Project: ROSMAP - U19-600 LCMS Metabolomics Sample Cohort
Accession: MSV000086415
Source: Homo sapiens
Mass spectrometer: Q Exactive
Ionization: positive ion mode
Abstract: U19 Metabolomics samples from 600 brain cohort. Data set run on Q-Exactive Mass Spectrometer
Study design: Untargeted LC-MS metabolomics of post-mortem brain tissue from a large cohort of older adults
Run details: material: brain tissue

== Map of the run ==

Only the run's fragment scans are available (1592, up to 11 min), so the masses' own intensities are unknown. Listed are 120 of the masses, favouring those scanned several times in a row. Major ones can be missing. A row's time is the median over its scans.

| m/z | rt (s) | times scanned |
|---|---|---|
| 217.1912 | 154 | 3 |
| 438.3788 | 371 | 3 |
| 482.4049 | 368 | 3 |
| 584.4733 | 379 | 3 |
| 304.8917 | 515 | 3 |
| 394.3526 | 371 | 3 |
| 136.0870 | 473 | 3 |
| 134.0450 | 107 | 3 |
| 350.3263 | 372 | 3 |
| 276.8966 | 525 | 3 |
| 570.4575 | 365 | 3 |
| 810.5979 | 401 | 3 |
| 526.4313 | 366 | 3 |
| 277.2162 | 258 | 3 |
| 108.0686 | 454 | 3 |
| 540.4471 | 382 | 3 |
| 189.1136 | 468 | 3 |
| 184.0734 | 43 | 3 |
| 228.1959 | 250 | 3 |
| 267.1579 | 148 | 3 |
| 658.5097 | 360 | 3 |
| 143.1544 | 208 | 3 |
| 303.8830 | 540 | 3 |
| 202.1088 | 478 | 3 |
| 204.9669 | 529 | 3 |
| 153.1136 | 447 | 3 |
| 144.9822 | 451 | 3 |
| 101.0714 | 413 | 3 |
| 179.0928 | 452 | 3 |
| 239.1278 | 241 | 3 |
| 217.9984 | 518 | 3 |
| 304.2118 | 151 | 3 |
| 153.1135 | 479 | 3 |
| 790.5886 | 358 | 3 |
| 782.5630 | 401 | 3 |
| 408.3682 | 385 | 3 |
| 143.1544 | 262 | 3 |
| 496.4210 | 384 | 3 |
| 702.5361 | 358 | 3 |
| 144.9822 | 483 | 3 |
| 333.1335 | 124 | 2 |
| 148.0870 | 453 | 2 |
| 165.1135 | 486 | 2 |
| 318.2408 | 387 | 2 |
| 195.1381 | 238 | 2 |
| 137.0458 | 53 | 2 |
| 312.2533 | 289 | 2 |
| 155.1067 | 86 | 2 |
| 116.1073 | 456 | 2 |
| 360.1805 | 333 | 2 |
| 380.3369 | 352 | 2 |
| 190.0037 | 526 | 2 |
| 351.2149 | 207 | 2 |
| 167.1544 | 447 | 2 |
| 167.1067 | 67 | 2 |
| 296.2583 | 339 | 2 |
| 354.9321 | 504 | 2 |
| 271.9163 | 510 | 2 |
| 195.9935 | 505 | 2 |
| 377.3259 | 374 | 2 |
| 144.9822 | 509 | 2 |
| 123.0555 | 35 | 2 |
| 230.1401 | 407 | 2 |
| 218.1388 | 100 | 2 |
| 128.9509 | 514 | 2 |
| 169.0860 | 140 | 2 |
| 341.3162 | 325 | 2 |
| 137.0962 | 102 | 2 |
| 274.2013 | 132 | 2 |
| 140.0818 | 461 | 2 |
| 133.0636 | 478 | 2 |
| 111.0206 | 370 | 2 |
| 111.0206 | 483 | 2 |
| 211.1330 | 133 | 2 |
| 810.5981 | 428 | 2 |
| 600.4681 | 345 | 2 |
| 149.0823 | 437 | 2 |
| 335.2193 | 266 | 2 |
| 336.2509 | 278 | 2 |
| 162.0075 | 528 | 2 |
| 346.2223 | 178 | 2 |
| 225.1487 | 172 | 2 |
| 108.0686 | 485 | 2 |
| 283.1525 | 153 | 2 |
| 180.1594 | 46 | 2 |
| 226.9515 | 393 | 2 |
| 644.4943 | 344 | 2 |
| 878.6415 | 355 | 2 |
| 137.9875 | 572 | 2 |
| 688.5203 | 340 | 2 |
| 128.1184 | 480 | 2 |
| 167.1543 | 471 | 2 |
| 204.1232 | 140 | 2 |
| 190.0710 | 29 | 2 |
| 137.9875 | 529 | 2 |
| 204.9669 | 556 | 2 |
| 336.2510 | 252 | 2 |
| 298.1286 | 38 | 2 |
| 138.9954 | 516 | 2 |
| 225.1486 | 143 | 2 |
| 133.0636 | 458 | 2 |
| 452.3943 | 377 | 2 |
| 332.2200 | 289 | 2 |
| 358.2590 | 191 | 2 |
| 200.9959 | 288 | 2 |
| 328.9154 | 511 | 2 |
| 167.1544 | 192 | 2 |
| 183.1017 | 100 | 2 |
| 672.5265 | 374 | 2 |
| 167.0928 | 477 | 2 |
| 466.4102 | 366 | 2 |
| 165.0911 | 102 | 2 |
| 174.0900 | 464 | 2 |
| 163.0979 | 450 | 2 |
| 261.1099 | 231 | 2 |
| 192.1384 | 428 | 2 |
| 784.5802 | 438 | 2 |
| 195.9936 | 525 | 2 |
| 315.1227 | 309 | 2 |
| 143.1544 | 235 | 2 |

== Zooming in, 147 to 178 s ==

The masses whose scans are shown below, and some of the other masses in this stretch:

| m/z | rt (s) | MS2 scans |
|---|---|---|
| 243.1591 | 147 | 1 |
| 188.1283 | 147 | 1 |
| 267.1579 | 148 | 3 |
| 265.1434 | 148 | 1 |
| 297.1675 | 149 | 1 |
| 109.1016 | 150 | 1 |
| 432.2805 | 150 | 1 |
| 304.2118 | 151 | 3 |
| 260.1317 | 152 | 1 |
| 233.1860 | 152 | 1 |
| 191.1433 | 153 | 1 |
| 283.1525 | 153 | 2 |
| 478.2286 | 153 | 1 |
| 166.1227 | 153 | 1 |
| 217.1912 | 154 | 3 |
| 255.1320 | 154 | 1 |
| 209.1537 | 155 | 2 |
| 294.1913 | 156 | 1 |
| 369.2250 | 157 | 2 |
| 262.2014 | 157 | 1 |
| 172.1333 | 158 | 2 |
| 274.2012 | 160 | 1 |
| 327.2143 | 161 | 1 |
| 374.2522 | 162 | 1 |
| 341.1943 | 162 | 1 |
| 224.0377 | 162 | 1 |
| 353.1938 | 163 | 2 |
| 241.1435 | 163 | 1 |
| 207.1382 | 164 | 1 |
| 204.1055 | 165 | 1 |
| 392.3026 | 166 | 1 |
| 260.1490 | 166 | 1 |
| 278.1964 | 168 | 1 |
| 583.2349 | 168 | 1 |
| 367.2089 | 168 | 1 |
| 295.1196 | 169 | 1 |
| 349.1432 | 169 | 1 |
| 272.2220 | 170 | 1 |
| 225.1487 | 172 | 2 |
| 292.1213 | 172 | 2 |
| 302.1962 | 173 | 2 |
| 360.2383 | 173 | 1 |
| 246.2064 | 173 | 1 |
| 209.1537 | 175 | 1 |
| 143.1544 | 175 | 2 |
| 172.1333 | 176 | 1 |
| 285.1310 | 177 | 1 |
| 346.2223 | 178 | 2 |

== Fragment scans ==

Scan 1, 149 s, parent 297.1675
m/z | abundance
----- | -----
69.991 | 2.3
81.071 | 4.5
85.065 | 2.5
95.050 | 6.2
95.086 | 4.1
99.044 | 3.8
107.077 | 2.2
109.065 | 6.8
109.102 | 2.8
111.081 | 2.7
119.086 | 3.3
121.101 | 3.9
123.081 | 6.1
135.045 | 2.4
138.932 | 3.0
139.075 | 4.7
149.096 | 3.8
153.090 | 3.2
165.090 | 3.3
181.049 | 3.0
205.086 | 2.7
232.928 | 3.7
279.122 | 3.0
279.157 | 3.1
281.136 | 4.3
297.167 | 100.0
Best ion formula, uncertain: C14H26NaO5+. This spectrum alone may not be enough to confirm it. (p = 0.74).
Assigned peaks: 81.071 = C6H9+; 85.065 = C5H9O+; 95.050 = C6H7O+; 95.086 = C7H11+; 99.044 = C5H7O2+; 109.065 = C7H9O+; 109.102 = C8H13+; 111.081 = C7H11O+; 119.086 = C9H11+; 121.101 = C9H13+; 123.081 = C8H11O+; 135.045 = C8H7O2+; 139.075 = C8H11O2+; 149.096 = C10H13O+; 153.090 = C9H13O2+; 279.157 = C14H24NaO4+; 281.136 = C13H22NaO5+; 297.167 = C14H26NaO5+ (precursor)

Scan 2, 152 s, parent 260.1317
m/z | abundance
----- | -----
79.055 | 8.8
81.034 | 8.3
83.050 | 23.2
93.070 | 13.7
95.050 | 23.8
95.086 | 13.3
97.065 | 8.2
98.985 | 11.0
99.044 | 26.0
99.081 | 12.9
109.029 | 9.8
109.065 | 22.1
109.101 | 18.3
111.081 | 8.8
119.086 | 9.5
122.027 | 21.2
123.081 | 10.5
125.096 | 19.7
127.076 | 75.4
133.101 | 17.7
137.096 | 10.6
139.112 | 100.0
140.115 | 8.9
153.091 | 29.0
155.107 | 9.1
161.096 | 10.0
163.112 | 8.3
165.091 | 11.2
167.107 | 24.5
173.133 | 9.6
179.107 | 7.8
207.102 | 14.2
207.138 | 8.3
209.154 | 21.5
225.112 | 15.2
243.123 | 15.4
Ion C12H22NO3S+, likely [M+H]+ of C12H21NO3S; structure open. (p = 0.78).
Assigned peaks: 79.055 = C6H7+; 81.034 = C5H5O+; 83.050 = C5H7O+; 93.070 = C7H9+; 95.050 = C6H7O+; 95.086 = C7H11+; 97.065 = C6H9O+; 99.044 = C5H7O2+; 99.081 = C6H11O+; 109.029 = C6H5O2+; 109.065 = C7H9O+; 109.101 = C8H13+; 111.081 = C7H11O+; 119.086 = C9H11+; 122.027 = C3H8NO2S+; 123.081 = C8H11O+; 125.096 = C8H13O+; 127.076 = C7H11O2+; 133.101 = C10H13+; 137.096 = C9H13O+; 139.112 = C9H15O+; 153.091 = C9H13O2+; 155.107 = C9H15O2+; 161.096 = C11H13O+; 163.112 = C11H15O+; 165.091 = C10H13O2+; 167.107 = C10H15O2+; 179.107 = C11H15O2+

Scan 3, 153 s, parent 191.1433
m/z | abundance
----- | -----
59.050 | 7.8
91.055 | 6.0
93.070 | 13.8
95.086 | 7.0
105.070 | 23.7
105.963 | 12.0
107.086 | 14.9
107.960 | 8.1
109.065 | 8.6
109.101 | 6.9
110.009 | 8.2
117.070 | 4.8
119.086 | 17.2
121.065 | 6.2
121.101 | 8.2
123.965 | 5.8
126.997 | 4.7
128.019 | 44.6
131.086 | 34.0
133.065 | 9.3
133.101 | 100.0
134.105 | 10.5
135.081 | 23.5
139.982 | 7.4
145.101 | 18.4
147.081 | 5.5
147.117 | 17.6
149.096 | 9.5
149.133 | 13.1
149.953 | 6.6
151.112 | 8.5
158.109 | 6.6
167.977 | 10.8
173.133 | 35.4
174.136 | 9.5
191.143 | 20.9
The ion is C13H19O+. (p = 1.00).
Assigned peaks: 59.050 = C3H7O+; 91.055 = C7H7+; 93.070 = C7H9+; 95.086 = C7H11+; 105.070 = C8H9+; 107.086 = C8H11+; 109.065 = C7H9O+; 109.101 = C8H13+; 117.070 = C9H9+; 119.086 = C9H11+; 121.065 = C8H9O+; 121.101 = C9H13+; 131.086 = C10H11+; 133.065 = C9H9O+; 133.101 = C10H13+; 135.081 = C9H11O+; 145.101 = C11H13+; 147.081 = C10H11O+; 147.117 = C11H15+; 149.096 = C10H13O+; 149.133 = C11H17+; 151.112 = C10H15O+; 173.133 = C13H17+; 191.143 = C13H19O+ (precursor)

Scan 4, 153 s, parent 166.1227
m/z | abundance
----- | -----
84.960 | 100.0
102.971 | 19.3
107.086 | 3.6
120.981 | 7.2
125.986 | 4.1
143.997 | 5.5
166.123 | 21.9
Best ion formula, uncertain: C10H16NO+. Much of the strong signal is not assigned to this ion.

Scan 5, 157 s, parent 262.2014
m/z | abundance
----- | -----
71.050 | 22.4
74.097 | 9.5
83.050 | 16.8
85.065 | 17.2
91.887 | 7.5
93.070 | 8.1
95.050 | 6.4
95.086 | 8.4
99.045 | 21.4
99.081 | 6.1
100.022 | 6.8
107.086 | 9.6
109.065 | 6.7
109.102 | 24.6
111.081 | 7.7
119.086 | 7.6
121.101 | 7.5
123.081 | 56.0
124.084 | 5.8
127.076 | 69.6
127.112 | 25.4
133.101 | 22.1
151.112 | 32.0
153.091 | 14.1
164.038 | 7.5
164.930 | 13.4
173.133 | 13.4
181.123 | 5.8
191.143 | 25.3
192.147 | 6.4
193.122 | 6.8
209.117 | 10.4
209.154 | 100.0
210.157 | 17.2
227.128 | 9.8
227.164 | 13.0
Ion C13H28NO4+, likely [M+NH4]+ of C13H24O4; structure open. (p = 0.95).
Assigned peaks: 71.050 = C4H7O+; 83.050 = C5H7O+; 85.065 = C5H9O+; 93.070 = C7H9+; 95.050 = C6H7O+; 95.086 = C7H11+; 99.045 = C5H7O2+; 99.081 = C6H11O+; 107.086 = C8H11+; 109.065 = C7H9O+; 109.102 = C8H13+; 111.081 = C7H11O+; 119.086 = C9H11+; 121.101 = C9H13+; 123.081 = C8H11O+; 127.076 = C7H11O2+; 127.112 = C8H15O+; 133.101 = C10H13+; 151.112 = C10H15O+; 173.133 = C13H17+; 181.123 = C11H17O2+; 191.143 = C13H19O+; 209.154 = C13H21O2+; 227.164 = C13H23O3+

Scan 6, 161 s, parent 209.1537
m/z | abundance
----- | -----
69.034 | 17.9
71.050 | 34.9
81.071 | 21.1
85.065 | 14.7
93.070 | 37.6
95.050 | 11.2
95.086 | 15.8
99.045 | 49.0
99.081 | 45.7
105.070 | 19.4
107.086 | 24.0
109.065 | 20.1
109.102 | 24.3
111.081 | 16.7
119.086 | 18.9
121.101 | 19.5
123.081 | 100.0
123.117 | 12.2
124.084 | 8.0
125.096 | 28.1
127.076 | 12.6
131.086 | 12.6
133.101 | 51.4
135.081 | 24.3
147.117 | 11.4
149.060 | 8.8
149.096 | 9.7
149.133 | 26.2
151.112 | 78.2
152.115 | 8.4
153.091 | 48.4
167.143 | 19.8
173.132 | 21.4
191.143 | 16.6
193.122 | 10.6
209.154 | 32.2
The ion is C13H21O2+. (p = 1.00).
Assigned peaks: 69.034 = C4H5O+; 71.050 = C4H7O+; 81.071 = C6H9+; 85.065 = C5H9O+; 93.070 = C7H9+; 95.050 = C6H7O+; 95.086 = C7H11+; 99.045 = C5H7O2+; 99.081 = C6H11O+; 105.070 = C8H9+; 107.086 = C8H11+; 109.065 = C7H9O+; 109.102 = C8H13+; 111.081 = C7H11O+; 119.086 = C9H11+; 121.101 = C9H13+; 123.081 = C8H11O+; 123.117 = C9H15+; 125.096 = C8H13O+; 127.076 = C7H11O2+; 131.086 = C10H11+; 133.101 = C10H13+; 135.081 = C9H11O+; 147.117 = C11H15+; 149.096 = C10H13O+; 149.133 = C11H17+; 151.112 = C10H15O+; 153.091 = C9H13O2+; 167.143 = C11H19O+; 173.132 = C13H17+; 191.143 = C13H19O+; 193.122 = C12H17O2+; 209.154 = C13H21O2+ (precursor)

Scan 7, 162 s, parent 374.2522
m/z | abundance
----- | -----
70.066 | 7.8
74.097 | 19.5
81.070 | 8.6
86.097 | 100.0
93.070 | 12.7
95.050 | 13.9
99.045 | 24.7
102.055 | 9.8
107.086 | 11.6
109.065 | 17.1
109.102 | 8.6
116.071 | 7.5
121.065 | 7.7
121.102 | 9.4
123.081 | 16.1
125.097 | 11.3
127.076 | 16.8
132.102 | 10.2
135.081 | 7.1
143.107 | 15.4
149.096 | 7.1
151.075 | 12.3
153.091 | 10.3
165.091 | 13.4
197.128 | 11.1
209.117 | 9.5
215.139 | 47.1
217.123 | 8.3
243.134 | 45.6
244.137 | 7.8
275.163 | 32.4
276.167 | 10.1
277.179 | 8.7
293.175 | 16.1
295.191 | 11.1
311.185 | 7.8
Fragments with one fitting formula: 143.107 C8H15O2+, 135.081 C9H11O+, 132.102 C6H14NO2+, 127.076 C7H11O2+, 125.097 C8H13O+, 123.081 C8H11O+, 121.102 C9H13+, 121.065 C8H9O+, 116.071 C5H10NO2+, 109.102 C8H13+, 109.065 C7H9O+, 107.086 C8H11+, 102.055 C4H8NO2+, 99.045 C5H7O2+, 95.050 C6H7O+, 93.070 C7H9+, 86.097 C5H12N+, 81.070 C6H9+.

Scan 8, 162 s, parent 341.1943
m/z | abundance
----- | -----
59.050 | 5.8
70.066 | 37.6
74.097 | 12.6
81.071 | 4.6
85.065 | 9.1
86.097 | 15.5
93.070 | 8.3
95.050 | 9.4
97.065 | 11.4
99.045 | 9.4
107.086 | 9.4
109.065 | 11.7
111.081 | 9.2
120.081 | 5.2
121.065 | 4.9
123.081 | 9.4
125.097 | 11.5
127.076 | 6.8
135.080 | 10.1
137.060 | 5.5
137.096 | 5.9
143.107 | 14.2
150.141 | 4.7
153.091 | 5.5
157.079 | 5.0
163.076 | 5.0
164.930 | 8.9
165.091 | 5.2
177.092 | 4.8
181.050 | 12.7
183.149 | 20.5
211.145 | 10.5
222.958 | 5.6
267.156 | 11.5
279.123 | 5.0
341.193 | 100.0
Fragments with one fitting formula: 153.091 C9H13O2+, 143.107 C8H15O2+, 137.096 C9H13O+, 135.080 C9H11O+, 127.076 C7H11O2+, 125.097 C8H13O+, 123.081 C8H11O+, 121.065 C8H9O+, 120.081 C8H10N+, 111.081 C7H11O+, 109.065 C7H9O+, 107.086 C8H11+, 99.045 C5H7O2+, 97.065 C6H9O+, 95.050 C6H7O+, 93.070 C7H9+, 86.097 C5H12N+, 85.065 C5H9O+.

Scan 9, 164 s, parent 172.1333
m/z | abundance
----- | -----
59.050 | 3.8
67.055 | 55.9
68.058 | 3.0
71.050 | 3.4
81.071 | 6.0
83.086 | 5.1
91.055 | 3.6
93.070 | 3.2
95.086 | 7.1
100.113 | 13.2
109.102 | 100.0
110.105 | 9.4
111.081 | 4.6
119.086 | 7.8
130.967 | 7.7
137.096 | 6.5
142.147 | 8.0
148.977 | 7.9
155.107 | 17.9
Ion C9H18NO2+, likely [M+NH4]+ of C9H14O2; structure open. (p = 0.90).
Assigned peaks: 67.055 = C5H7+; 81.071 = C6H9+; 83.086 = C6H11+; 95.086 = C7H11+; 109.102 = C8H13+; 111.081 = C7H11O+; 119.086 = C9H11+; 137.096 = C9H13O+; 155.107 = C9H15O2+

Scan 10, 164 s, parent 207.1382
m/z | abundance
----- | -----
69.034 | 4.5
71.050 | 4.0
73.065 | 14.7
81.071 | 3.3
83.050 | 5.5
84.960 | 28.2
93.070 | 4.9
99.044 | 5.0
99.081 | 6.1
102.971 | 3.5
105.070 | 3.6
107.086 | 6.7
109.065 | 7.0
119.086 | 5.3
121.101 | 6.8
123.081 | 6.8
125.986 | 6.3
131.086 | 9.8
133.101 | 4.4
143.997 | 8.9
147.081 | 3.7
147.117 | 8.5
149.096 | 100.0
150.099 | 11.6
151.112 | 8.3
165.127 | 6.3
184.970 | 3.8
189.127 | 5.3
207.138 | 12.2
The ion is C13H19O2+. May be an in-source fragment. (p = 1.00).
Assigned peaks: 69.034 = C4H5O+; 73.065 = C4H9O+; 83.050 = C5H7O+; 93.070 = C7H9+; 99.044 = C5H7O2+; 99.081 = C6H11O+; 107.086 = C8H11+; 109.065 = C7H9O+; 119.086 = C9H11+; 121.101 = C9H13+; 123.081 = C8H11O+; 131.086 = C10H11+; 133.101 = C10H13+; 147.117 = C11H15+; 149.096 = C10H13O+; 151.112 = C10H15O+; 165.127 = C11H17O+; 189.127 = C13H17O+; 207.138 = C13H19O2+ (precursor)

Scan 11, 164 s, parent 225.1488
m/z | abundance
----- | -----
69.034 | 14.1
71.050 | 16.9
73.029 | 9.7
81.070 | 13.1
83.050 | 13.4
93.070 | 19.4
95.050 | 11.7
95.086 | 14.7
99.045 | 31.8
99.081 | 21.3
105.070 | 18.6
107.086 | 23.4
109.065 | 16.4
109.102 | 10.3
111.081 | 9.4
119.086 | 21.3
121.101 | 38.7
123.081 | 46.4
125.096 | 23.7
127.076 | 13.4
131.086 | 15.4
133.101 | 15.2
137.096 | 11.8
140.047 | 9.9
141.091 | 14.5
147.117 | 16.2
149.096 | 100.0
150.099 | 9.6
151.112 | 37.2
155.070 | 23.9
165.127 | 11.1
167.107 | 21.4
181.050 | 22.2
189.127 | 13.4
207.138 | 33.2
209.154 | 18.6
The ion is C13H21O3+. (p = 1.00).
Assigned peaks: 69.034 = C4H5O+; 71.050 = C4H7O+; 73.029 = C3H5O2+; 81.070 = C6H9+; 83.050 = C5H7O+; 93.070 = C7H9+; 95.050 = C6H7O+; 95.086 = C7H11+; 99.045 = C5H7O2+; 99.081 = C6H11O+; 105.070 = C8H9+; 107.086 = C8H11+; 109.065 = C7H9O+; 109.102 = C8H13+; 111.081 = C7H11O+; 119.086 = C9H11+; 121.101 = C9H13+; 123.081 = C8H11O+; 125.096 = C8H13O+; 127.076 = C7H11O2+; 131.086 = C10H11+; 133.101 = C10H13+; 137.096 = C9H13O+; 141.091 = C8H13O2+; 147.117 = C11H15+; 149.096 = C10H13O+; 151.112 = C10H15O+; 155.070 = C8H11O3+; 165.127 = C11H17O+; 167.107 = C10H15O2+; 189.127 = C13H17O+; 207.138 = C13H19O2+

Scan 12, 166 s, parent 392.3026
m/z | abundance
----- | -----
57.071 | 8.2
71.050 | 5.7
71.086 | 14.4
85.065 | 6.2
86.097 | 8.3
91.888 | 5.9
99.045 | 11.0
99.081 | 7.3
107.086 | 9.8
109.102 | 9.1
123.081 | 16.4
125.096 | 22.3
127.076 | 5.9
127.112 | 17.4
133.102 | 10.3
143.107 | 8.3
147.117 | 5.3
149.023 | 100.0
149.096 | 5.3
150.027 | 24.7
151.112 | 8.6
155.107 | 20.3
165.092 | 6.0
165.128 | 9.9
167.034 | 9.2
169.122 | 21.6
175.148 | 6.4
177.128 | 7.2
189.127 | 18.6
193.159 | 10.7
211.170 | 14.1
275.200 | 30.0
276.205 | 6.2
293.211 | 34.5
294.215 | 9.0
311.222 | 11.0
Fragments with one fitting formula: 169.122 C10H17O2+, 165.128 C11H17O+, 165.092 C10H13O2+, 151.112 C10H15O+, 149.096 C10H13O+, 149.023 C8H5O3+, 147.117 C11H15+, 143.107 C8H15O2+, 133.102 C10H13+, 127.112 C8H15O+, 127.076 C7H11O2+, 125.096 C8H13O+, 123.081 C8H11O+, 109.102 C8H13+, 107.086 C8H11+, 99.081 C6H11O+, 99.045 C5H7O2+, 85.065 C5H9O+.

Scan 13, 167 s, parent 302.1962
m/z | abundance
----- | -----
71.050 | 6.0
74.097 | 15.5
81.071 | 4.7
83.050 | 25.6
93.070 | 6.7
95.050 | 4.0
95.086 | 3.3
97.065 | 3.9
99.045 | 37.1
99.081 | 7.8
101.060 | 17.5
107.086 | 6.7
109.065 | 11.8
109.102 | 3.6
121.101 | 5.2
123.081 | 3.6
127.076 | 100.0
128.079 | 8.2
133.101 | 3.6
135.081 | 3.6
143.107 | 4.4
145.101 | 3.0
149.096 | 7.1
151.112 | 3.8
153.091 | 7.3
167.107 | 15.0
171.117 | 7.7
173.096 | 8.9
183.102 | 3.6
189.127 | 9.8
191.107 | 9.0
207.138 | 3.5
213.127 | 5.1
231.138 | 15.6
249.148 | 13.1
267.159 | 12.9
Ion C15H28NO5+, likely [M+NH4]+ of C15H24O5; structure open. (p = 0.98).
Assigned peaks: 71.050 = C4H7O+; 81.071 = C6H9+; 83.050 = C5H7O+; 93.070 = C7H9+; 99.045 = C5H7O2+; 99.081 = C6H11O+; 101.060 = C5H9O2+; 107.086 = C8H11+; 109.065 = C7H9O+; 121.101 = C9H13+; 127.076 = C7H11O2+; 143.107 = C8H15O2+; 149.096 = C10H13O+; 153.091 = C9H13O2+; 167.107 = C10H15O2+; 171.117 = C13H15+; 173.096 = C12H13O+; 189.127 = C13H17O+; 191.107 = C12H15O2+; 213.127 = C15H17O+; 231.138 = C15H19O2+; 249.148 = C15H21O3+; 267.159 = C15H23O4+
Possible structures for C15H24O5 [M+NH4]+ (probability): 14-hydroxypentadecane-2,5,8,11-tetrone, CC(=O)CCC(=O)CCC(=O)CCC(=O)CCC(C)O 0.15; none of these 0.85

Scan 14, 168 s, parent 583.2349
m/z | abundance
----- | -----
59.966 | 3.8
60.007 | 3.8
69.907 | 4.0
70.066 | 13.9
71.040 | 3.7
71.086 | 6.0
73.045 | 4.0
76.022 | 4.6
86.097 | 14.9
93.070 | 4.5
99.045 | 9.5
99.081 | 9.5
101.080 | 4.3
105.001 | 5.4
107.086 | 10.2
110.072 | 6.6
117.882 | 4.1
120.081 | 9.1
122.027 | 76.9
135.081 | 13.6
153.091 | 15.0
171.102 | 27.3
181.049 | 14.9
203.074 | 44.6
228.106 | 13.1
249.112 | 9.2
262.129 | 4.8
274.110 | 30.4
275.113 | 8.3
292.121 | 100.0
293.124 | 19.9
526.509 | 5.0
Best ion formula, uncertain: C24H43N2O10S2+. Another ion of the same compound would help confirm this. (p = 0.70).
Assigned peaks: 70.066 = C4H8N+; 71.086 = C5H11+; 76.022 = C2H6NS+; 86.097 = C5H12N+; 93.070 = C7H9+; 99.045 = C5H7O2+; 99.081 = C6H11O+; 105.001 = C3H5O2S+; 107.086 = C8H11+; 120.081 = C8H10N+; 122.027 = C3H8NO2S+; 135.081 = C9H11O+; 153.091 = C9H13O2+; 171.102 = C9H15O3+; 181.049 = C9H9O4+; 203.074 = C9H15O3S+; 228.106 = C11H18NO2S+; 249.112 = C14H17O4+; 274.110 = C18H14N2O+•

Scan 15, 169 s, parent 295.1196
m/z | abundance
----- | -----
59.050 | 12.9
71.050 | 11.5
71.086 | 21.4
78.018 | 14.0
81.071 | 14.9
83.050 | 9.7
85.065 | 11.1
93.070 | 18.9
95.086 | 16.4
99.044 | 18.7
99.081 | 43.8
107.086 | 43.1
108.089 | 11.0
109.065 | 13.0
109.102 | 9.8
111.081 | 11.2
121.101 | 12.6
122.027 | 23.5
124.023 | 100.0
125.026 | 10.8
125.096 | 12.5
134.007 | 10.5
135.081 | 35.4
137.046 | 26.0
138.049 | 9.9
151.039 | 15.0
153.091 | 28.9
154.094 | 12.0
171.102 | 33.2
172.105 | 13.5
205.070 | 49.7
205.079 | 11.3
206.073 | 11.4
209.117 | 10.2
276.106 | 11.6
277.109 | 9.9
Fragments with one fitting formula: 171.102 C9H15O3+, 137.046 C5H5N4O+, 135.081 C9H11O+, 125.096 C8H13O+, 121.101 C9H13+, 111.081 C7H11O+, 109.102 C8H13+, 109.065 C7H9O+, 107.086 C8H11+, 99.081 C6H11O+, 99.044 C5H7O2+, 95.086 C7H11+, 93.070 C7H9+, 85.065 C5H9O+, 83.050 C5H7O+.

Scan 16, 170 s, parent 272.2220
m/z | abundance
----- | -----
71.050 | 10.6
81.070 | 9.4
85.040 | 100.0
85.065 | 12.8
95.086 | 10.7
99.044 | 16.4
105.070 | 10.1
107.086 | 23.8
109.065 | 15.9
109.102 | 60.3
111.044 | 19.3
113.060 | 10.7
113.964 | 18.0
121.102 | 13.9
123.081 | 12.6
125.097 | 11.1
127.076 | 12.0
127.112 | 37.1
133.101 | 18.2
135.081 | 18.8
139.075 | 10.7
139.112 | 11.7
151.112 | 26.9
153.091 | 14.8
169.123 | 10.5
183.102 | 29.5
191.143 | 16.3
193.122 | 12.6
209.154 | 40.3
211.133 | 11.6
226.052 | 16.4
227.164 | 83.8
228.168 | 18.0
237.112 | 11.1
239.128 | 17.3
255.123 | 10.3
Ion C15H30NO3+, likely [M+NH4]+ of C15H26O3; structure open. (p = 0.77).
Assigned peaks: 71.050 = C4H7O+; 81.070 = C6H9+; 85.065 = C5H9O+; 95.086 = C7H11+; 99.044 = C5H7O2+; 105.070 = C8H9+; 107.086 = C8H11+; 109.065 = C7H9O+; 109.102 = C8H13+; 111.044 = C6H7O2+; 113.060 = C6H9O2+; 121.102 = C9H13+; 123.081 = C8H11O+; 125.097 = C8H13O+; 127.076 = C7H11O2+; 127.112 = C8H15O+; 133.101 = C10H13+; 135.081 = C9H11O+; 139.075 = C8H11O2+; 139.112 = C9H15O+; 169.123 = C10H17O2+; 191.143 = C13H19O+; 209.154 = C13H21O2+; 227.164 = C13H23O3+

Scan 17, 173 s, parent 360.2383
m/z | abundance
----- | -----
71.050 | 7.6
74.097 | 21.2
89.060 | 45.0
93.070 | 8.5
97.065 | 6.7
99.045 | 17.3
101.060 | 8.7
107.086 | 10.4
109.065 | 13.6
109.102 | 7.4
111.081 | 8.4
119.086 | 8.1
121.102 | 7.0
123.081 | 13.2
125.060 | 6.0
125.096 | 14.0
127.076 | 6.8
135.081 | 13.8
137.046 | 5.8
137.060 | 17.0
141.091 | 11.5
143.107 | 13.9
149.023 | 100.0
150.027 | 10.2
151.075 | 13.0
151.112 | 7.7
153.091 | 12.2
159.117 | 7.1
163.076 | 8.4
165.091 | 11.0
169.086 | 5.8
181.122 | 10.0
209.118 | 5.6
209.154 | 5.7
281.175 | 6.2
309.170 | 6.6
Best ion formula, uncertain: C18H34NO6+. (p = 0.57).
Assigned peaks: 71.050 = C4H7O+; 74.097 = C4H12N+; 89.060 = C4H9O2+; 93.070 = C7H9+; 97.065 = C6H9O+; 99.045 = C5H7O2+; 101.060 = C5H9O2+; 107.086 = C8H11+; 109.065 = C7H9O+; 109.102 = C8H13+; 111.081 = C7H11O+; 119.086 = C9H11+; 121.102 = C9H13+; 123.081 = C8H11O+; 125.060 = C7H9O2+; 125.096 = C8H13O+; 127.076 = C7H11O2+; 135.081 = C9H11O+; 137.046 = C4H9O5+; 137.060 = C8H9O2+; 141.091 = C8H13O2+; 143.107 = C8H15O2+; 149.023 = C8H5O3+; 151.075 = C9H11O2+; 151.112 = C10H15O+; 153.091 = C9H13O2+; 159.117 = C12H15+; 163.076 = C10H11O2+; 165.091 = C10H13O2+; 169.086 = C9H13O3+; 181.122 = C11H17O2+; 209.154 = C13H21O2+; 281.175 = C16H25O4+

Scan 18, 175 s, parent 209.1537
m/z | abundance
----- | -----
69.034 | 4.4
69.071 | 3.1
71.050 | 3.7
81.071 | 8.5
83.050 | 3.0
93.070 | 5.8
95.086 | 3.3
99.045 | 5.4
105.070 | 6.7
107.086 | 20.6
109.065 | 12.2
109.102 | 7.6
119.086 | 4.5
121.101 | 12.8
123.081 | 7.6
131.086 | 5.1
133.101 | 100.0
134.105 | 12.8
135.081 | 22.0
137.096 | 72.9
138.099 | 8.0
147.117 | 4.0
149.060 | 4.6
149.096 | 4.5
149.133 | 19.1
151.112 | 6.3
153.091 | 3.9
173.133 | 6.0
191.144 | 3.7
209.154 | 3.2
The ion is C13H21O2+. (p = 1.00).
Assigned peaks: 69.034 = C4H5O+; 81.071 = C6H9+; 93.070 = C7H9+; 99.045 = C5H7O2+; 105.070 = C8H9+; 107.086 = C8H11+; 109.065 = C7H9O+; 109.102 = C8H13+; 119.086 = C9H11+; 121.101 = C9H13+; 123.081 = C8H11O+; 131.086 = C10H11+; 133.101 = C10H13+; 135.081 = C9H11O+; 137.096 = C9H13O+; 149.096 = C10H13O+; 149.133 = C11H17+; 151.112 = C10H15O+; 173.133 = C13H17+; 209.154 = C13H21O2+ (precursor)

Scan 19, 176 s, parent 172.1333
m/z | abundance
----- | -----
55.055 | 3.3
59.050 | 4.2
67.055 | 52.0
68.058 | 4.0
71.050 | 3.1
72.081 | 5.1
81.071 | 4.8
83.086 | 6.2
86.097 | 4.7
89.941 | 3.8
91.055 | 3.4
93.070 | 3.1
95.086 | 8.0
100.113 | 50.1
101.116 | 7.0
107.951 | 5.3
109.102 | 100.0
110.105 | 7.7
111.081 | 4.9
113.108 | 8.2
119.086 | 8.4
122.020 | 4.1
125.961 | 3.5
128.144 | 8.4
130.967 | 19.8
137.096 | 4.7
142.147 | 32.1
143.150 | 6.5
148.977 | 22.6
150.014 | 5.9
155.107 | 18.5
The ion is C9H18NO2+. (p = 1.00).
Assigned peaks: 59.050 = C3H7O+; 67.055 = C5H7+; 81.071 = C6H9+; 83.086 = C6H11+; 95.086 = C7H11+; 109.102 = C8H13+; 111.081 = C7H11O+; 119.086 = C9H11+; 137.096 = C9H13O+; 155.107 = C9H15O2+

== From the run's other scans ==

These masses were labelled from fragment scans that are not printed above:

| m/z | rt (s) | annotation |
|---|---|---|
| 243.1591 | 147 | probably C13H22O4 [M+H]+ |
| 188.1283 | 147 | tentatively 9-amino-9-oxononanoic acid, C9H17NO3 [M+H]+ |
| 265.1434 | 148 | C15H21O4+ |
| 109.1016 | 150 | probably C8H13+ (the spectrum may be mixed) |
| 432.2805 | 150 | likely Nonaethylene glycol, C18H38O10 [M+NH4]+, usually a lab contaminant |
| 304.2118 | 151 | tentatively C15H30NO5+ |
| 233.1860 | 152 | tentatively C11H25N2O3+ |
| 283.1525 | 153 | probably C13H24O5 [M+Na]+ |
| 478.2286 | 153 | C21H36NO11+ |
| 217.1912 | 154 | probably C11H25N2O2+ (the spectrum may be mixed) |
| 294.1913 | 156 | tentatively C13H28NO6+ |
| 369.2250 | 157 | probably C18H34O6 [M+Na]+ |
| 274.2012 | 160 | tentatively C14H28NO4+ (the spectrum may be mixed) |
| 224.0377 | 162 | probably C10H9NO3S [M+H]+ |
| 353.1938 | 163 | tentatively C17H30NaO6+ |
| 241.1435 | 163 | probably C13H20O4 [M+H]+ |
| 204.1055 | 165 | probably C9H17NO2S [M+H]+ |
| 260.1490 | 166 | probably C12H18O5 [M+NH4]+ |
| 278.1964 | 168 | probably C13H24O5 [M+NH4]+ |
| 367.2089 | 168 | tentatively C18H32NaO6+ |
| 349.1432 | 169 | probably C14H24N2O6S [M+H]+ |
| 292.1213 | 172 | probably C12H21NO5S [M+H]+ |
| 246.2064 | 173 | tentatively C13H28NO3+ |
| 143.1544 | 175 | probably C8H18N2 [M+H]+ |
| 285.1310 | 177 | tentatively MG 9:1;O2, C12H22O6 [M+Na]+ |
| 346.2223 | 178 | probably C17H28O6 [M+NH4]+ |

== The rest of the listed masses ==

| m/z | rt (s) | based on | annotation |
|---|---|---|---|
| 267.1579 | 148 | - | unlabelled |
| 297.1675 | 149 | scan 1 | tentatively C14H26NaO5+ |
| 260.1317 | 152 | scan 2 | probably C12H21NO3S [M+H]+ |
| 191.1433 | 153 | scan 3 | C13H19O+ |
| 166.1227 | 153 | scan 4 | tentatively C10H16NO+ (the spectrum may be mixed) |
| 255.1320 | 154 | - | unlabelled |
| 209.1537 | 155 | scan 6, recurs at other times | C13H21O2+ (perhaps background, or a peak's tail) |
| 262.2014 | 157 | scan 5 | probably C13H24O4 [M+NH4]+ |
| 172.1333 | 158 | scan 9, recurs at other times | probably C9H14O2 [M+NH4]+ (perhaps background, or a peak's tail) |
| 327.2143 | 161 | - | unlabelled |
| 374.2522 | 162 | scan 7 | unlabelled |
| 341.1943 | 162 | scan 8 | unlabelled |
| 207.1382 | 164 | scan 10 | C13H19O2+ |
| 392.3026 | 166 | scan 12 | unlabelled |
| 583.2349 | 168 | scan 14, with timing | probably [2M+H]+ of the molecule that gives 292.1213 (C12H21NO5S) |
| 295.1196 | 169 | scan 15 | unlabelled |
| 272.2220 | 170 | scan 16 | probably C15H26O3 [M+NH4]+ |
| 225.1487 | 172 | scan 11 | C13H21O3+ |
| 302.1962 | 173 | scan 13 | probably C15H24O5 [M+NH4]+ |
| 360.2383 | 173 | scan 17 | tentatively C18H34NO6+ |
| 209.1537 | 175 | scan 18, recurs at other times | C13H21O2+ (perhaps background, or a peak's tail) |
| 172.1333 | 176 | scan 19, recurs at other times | C9H18NO2+ (perhaps background, or a peak's tail) |

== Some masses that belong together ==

- At 172 s, 2 masses probably come from one molecule, C12H21NO5S: 292.1213 [M+H]+ and 583.2349 [2M+H]+.